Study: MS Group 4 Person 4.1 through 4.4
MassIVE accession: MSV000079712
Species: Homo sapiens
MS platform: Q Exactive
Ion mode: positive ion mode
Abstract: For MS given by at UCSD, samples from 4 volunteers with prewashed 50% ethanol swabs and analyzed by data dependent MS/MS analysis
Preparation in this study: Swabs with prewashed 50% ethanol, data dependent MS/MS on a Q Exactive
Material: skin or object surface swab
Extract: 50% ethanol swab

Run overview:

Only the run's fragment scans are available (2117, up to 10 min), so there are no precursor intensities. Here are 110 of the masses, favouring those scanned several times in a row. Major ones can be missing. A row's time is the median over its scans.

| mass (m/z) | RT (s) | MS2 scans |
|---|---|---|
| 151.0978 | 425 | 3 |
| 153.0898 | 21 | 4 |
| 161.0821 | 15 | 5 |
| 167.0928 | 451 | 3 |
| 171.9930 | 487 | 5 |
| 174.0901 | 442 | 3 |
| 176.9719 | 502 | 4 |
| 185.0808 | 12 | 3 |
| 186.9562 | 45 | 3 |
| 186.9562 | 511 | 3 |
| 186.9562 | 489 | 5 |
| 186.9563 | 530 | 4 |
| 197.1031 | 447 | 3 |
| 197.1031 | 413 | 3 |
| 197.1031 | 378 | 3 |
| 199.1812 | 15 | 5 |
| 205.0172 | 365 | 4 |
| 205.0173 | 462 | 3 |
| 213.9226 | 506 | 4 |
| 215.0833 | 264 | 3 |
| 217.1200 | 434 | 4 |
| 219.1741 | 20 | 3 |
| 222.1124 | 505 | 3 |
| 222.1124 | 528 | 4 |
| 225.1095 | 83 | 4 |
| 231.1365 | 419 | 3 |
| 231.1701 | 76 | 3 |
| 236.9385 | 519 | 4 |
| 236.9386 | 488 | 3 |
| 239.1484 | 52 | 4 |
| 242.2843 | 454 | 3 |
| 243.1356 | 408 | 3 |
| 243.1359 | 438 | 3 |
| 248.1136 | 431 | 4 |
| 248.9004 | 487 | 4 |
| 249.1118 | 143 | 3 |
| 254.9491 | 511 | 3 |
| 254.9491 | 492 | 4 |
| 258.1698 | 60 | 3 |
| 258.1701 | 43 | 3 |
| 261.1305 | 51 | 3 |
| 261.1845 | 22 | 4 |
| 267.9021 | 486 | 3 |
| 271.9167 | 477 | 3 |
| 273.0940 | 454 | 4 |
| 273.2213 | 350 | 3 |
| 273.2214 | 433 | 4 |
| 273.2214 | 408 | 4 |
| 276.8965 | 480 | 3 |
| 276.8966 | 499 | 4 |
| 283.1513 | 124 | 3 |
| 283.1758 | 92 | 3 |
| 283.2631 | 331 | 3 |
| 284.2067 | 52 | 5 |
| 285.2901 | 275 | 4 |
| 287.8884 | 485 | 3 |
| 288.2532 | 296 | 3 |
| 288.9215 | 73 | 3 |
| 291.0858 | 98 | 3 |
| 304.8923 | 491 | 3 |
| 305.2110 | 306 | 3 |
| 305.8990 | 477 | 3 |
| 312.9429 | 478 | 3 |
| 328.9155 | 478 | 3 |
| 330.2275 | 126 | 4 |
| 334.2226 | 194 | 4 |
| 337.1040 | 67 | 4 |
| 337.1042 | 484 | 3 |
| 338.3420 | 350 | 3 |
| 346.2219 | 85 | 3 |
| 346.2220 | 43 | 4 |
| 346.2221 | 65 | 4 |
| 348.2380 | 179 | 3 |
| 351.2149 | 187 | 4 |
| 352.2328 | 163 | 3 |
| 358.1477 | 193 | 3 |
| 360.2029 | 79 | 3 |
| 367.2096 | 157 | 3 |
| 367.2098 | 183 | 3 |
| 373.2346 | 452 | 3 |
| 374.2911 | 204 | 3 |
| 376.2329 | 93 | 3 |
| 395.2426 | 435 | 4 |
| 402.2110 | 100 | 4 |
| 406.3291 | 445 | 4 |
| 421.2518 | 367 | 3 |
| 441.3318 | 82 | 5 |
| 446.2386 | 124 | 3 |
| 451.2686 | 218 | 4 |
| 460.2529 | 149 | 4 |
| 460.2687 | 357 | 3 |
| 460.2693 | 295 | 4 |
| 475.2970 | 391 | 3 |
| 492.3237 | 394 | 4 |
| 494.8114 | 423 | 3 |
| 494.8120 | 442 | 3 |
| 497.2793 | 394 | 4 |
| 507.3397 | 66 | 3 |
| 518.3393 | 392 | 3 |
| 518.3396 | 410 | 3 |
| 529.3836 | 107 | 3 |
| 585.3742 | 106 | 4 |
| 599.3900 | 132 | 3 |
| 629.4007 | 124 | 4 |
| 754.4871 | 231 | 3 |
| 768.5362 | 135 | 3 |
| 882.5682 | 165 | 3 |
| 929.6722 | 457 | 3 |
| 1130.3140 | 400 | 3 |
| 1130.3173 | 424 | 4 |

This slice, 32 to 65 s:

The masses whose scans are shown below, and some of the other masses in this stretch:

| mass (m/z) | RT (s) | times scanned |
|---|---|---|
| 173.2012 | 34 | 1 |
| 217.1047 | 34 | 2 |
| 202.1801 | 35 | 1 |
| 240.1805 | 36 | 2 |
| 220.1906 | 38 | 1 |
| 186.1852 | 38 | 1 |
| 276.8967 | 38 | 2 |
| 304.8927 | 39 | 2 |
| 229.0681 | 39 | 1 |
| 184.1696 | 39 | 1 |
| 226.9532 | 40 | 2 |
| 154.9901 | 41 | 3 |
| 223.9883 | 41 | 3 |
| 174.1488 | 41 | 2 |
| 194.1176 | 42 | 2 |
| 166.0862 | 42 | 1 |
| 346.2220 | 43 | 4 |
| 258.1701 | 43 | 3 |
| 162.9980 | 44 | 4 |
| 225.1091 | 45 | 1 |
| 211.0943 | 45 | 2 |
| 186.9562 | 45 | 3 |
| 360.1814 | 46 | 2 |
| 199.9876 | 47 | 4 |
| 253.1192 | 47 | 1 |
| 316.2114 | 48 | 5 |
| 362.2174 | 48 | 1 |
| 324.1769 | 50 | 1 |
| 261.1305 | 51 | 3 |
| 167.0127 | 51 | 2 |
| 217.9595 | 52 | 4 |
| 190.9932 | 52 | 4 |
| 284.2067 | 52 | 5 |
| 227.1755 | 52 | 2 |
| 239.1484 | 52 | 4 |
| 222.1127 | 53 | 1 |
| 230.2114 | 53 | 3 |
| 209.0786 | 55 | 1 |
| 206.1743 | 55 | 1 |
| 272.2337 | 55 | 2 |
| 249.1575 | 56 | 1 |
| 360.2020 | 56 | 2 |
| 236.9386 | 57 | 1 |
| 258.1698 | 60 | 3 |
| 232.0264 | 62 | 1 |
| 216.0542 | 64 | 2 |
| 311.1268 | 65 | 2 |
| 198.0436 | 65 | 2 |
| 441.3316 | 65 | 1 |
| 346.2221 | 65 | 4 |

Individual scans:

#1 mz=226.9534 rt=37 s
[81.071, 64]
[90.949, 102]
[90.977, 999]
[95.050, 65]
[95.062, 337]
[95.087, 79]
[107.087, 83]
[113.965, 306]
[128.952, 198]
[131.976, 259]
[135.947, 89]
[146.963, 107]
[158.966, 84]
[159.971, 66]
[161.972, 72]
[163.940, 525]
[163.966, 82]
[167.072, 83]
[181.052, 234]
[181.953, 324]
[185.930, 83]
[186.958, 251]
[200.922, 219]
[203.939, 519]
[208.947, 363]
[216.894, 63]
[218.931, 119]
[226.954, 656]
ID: Likely salt cluster ion.

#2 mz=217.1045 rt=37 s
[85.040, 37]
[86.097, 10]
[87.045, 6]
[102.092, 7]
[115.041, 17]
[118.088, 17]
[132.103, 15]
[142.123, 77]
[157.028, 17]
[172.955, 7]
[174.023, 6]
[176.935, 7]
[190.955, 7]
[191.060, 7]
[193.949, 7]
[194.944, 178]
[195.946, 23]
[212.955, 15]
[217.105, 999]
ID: Likely inorganic or metal-containing ion. This scan alone may not settle the call.

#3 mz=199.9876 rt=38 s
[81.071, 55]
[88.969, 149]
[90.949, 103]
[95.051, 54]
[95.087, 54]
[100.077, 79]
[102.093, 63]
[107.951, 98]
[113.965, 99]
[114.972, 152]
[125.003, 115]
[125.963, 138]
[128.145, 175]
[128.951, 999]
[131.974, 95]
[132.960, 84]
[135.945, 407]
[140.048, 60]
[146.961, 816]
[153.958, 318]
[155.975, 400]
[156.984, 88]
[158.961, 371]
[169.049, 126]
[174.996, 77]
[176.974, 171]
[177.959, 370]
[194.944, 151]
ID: Likely inorganic or metal-containing ion.

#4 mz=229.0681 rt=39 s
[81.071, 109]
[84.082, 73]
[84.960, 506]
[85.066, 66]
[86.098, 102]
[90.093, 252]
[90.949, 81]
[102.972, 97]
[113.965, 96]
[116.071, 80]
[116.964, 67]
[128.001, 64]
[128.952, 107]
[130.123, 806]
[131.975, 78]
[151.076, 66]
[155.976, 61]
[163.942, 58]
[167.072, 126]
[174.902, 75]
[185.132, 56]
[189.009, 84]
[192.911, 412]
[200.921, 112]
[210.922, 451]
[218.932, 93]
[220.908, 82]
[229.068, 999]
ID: Unassigned.

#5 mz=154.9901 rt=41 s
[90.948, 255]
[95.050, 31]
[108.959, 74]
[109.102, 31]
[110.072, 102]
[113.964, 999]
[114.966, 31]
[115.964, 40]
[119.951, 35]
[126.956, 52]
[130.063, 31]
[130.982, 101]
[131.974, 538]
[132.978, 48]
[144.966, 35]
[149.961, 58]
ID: Likely inorganic or metal-containing ion.

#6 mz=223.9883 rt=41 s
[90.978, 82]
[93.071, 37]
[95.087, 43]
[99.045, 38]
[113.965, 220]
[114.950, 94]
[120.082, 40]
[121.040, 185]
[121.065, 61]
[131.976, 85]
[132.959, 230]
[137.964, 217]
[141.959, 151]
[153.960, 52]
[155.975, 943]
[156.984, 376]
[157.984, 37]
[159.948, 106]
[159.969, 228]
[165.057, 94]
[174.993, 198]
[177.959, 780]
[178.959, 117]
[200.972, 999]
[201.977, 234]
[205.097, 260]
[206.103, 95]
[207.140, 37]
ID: Likely inorganic or metal-containing ion.

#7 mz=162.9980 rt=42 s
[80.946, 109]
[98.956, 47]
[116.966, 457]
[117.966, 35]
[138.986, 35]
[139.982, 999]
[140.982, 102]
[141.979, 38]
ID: Likely inorganic or metal-containing ion.

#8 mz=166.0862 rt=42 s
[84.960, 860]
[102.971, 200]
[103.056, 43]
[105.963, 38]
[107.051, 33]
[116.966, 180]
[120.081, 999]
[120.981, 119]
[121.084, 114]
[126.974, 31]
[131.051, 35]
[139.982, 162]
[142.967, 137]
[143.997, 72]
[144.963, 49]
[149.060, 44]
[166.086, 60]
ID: Likely Phenylalanine, NC(Cc1ccccc1)C(=O)O (C9H11NO2, [M+H]+). Much of the strong signal is not assigned to this ion.

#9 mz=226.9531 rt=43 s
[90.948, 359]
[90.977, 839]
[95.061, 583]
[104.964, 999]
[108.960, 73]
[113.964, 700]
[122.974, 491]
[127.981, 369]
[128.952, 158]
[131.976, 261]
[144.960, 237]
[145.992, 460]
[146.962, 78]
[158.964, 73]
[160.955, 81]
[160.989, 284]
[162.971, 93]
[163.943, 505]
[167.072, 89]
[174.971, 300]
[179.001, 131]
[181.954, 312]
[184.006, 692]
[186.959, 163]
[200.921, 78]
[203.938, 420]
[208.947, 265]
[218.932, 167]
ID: Likely salt cluster ion.

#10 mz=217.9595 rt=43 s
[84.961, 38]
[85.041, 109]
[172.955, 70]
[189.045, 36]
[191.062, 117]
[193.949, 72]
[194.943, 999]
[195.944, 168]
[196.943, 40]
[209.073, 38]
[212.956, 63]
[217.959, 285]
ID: Likely inorganic or metal-containing ion.

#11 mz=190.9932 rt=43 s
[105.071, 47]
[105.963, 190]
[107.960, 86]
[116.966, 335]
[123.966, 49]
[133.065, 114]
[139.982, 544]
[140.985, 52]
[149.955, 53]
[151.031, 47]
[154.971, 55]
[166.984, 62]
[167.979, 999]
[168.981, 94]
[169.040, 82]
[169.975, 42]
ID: Likely inorganic or metal-containing ion.

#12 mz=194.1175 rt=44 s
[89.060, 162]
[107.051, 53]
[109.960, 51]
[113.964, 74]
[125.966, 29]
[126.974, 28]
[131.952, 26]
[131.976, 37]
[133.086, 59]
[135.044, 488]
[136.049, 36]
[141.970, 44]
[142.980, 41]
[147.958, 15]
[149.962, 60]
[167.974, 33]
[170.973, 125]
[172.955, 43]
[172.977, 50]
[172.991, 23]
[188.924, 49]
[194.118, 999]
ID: Tentative composition C11H16NO2+.
Peaks: 194.118 = C11H16NO2+ (precursor); 135.044 = C8H7O2+ (loss of C3H9N)
Candidates for C11H16NO2 [M]+, with the chance of each: 0.12 (4-carboxyphenyl)methyl-trimethylazanium, C[N+](C)(C)Cc1ccc(C(=O)O)cc1; 0.88 other

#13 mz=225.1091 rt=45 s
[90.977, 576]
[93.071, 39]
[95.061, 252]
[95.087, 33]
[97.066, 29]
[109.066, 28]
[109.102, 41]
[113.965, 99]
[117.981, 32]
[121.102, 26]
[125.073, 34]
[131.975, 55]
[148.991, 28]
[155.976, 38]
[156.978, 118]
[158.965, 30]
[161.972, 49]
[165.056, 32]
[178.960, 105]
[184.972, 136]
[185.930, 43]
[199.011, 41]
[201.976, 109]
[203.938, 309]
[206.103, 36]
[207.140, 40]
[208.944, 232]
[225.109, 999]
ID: Tentative composition C10H18NaO4+. This scan alone may not settle the call. Much of the strong signal is not assigned to this ion.

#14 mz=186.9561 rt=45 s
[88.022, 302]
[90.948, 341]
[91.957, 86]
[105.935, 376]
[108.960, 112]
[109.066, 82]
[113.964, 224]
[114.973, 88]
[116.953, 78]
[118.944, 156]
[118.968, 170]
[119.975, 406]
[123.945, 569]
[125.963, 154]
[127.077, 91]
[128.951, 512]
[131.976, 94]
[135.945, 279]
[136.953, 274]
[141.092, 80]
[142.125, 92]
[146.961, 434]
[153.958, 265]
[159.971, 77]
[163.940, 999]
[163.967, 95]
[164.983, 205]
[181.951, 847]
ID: Likely inorganic or metal-containing ion.

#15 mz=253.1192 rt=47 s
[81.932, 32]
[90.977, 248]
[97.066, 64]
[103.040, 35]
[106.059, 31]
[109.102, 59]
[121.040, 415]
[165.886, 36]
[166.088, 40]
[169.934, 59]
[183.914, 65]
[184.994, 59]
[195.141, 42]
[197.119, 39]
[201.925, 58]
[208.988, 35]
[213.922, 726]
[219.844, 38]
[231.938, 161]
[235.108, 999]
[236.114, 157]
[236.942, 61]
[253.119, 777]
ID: C12H17N2O4+; most likely C12H16N2O4 as [M+H]+. No structure assigned. This scan alone may not settle the call.
Peaks: 253.119 = C12H17N2O4+ (precursor); 235.108 = C12H15N2O3+ (loss of H2O); 121.040 = C6H5N2O+; 109.102 = C8H13+; 97.066 = C6H9O+

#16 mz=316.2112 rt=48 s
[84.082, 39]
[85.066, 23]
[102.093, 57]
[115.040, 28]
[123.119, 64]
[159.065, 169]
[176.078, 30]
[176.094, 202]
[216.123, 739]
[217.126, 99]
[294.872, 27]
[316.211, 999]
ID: Formula candidates: C16H30NO5+ 0.12.

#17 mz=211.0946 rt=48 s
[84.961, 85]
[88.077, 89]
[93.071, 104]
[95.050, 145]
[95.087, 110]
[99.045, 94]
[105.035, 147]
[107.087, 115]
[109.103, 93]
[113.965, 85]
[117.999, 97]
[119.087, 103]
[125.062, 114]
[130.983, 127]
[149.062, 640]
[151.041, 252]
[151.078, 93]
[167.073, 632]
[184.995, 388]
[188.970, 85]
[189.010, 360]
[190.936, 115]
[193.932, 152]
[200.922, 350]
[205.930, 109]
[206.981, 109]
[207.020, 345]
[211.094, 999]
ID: Tentative composition C9H16NaO4+. This spectrum alone may not be enough to confirm it. Much of the strong signal is not assigned to this ion.

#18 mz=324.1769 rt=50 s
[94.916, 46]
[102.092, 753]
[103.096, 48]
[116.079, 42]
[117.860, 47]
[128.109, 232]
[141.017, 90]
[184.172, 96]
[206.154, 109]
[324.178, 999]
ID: [M+Na]+ of C15H27NO5; best candidate, uncertain: CC1(C)CC(OC(=O)CCC(=O)O)CC(C)(C)N1CCO.
Peaks: 324.178 = C15H27NNaO5+ (precursor); 206.154 = C13H20NO+; 141.017 = C4H6NaO4+; 102.092 = C5H12NO+
Candidates for C15H27NO5 [M+Na]+, with the chance of each: 0.51 CC1(C)CC(OC(=O)CCC(=O)O)CC(C)(C)N1CCO; 0.49 other

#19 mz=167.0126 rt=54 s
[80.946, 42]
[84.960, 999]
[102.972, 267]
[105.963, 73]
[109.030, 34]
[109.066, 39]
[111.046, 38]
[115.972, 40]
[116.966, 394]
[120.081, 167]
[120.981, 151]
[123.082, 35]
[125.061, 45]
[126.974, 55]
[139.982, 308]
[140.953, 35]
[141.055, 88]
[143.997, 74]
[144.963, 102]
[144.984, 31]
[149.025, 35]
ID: Likely inorganic or metal-containing ion.

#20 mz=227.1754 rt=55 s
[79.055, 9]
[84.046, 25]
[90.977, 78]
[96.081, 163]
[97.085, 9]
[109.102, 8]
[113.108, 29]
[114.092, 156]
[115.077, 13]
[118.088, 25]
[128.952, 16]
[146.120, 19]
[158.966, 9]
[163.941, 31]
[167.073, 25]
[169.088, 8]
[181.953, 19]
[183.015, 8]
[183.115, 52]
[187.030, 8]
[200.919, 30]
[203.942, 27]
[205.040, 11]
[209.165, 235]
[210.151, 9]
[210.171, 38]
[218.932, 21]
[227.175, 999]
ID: Tentative composition C12H23N2O2+.
Peaks: 227.175 = C12H23N2O2+ (precursor); 209.165 = C12H21N2O+ (loss of H2O); 115.077 = C6H11O2+; 114.092 = C6H12NO+; 113.108 = C6H13N2+; 96.081 = C6H10N+

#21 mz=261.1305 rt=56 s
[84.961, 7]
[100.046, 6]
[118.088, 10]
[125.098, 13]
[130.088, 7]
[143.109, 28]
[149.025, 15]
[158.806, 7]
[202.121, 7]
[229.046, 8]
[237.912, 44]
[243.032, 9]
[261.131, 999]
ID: Ion formula C10H22NaO6+; adduct and structure open. This ion alone may not settle the call.

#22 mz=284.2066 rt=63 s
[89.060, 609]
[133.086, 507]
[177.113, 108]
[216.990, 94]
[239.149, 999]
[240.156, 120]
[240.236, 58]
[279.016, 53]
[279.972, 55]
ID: C12H30NO6+; most likely C12H26O6 as [M+NH4]+. No structure assigned. This scan alone may not settle the call.
Peaks: 239.149 = C10H23O6+ (loss of C2H7N); 133.086 = C6H13O3+; 89.060 = C4H9O2+

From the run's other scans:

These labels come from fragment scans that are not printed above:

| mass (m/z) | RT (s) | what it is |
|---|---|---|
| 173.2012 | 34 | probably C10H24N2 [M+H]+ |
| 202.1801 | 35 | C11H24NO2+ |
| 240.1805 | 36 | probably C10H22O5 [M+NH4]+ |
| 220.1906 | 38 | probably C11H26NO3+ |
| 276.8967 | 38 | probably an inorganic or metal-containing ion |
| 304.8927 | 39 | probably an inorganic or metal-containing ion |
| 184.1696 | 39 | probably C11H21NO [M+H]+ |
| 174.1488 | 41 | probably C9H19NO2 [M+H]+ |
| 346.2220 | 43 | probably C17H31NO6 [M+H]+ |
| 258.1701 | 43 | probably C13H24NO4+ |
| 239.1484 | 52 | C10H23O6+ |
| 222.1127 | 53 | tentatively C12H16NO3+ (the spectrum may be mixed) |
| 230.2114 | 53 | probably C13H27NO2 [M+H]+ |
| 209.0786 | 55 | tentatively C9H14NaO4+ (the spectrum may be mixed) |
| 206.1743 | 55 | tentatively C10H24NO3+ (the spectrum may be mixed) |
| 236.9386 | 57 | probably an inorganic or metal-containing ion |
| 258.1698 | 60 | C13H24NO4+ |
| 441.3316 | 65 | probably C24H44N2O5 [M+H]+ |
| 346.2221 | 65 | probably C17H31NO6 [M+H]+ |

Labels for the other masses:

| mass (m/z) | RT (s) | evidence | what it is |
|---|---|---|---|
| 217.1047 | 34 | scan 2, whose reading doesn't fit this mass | not assigned |
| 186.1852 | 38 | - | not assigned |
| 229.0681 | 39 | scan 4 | not assigned |
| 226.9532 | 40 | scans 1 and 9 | probably a salt cluster ion |
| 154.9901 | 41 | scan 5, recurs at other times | probably an inorganic or metal-containing ion (perhaps background, or a peak's tail) |
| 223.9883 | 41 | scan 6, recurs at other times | probably an inorganic or metal-containing ion (perhaps background, or a peak's tail) |
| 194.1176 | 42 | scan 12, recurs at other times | tentatively C11H16NO2+ (perhaps background, or a peak's tail) |
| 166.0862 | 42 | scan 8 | likely Phenylalanine, C9H11NO2 [M+H]+ (the spectrum may be mixed) |
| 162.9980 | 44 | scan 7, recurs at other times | probably an inorganic or metal-containing ion (perhaps background, or a peak's tail) |
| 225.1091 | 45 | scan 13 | tentatively C10H18NaO4+ (the spectrum may be mixed) |
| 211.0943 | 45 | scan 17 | tentatively C9H16NaO4+ (the spectrum may be mixed) |
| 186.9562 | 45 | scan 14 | probably an inorganic or metal-containing ion |
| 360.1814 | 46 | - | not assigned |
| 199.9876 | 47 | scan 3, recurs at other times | probably an inorganic or metal-containing ion (perhaps background, or a peak's tail) |
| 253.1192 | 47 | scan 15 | probably C12H16N2O4 [M+H]+ |
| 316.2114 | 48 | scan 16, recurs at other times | not assigned (perhaps background, or a peak's tail) |
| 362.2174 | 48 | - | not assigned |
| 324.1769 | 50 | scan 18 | tentatively CC1(C)CC(OC(=O)CCC(=O)O)CC(C)(C)N1CCO, C15H27NO5 [M+Na]+, usually a lab contaminant |
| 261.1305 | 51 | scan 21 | probably C10H22NaO6+ |
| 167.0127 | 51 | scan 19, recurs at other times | probably an inorganic or metal-containing ion (perhaps background, or a peak's tail) |
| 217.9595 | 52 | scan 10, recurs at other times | probably an inorganic or metal-containing ion (perhaps background, or a peak's tail) |
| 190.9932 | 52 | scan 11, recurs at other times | probably an inorganic or metal-containing ion (perhaps background, or a peak's tail) |
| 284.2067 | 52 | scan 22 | probably C12H26O6 [M+NH4]+ |
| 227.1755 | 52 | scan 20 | tentatively C12H23N2O2+ |
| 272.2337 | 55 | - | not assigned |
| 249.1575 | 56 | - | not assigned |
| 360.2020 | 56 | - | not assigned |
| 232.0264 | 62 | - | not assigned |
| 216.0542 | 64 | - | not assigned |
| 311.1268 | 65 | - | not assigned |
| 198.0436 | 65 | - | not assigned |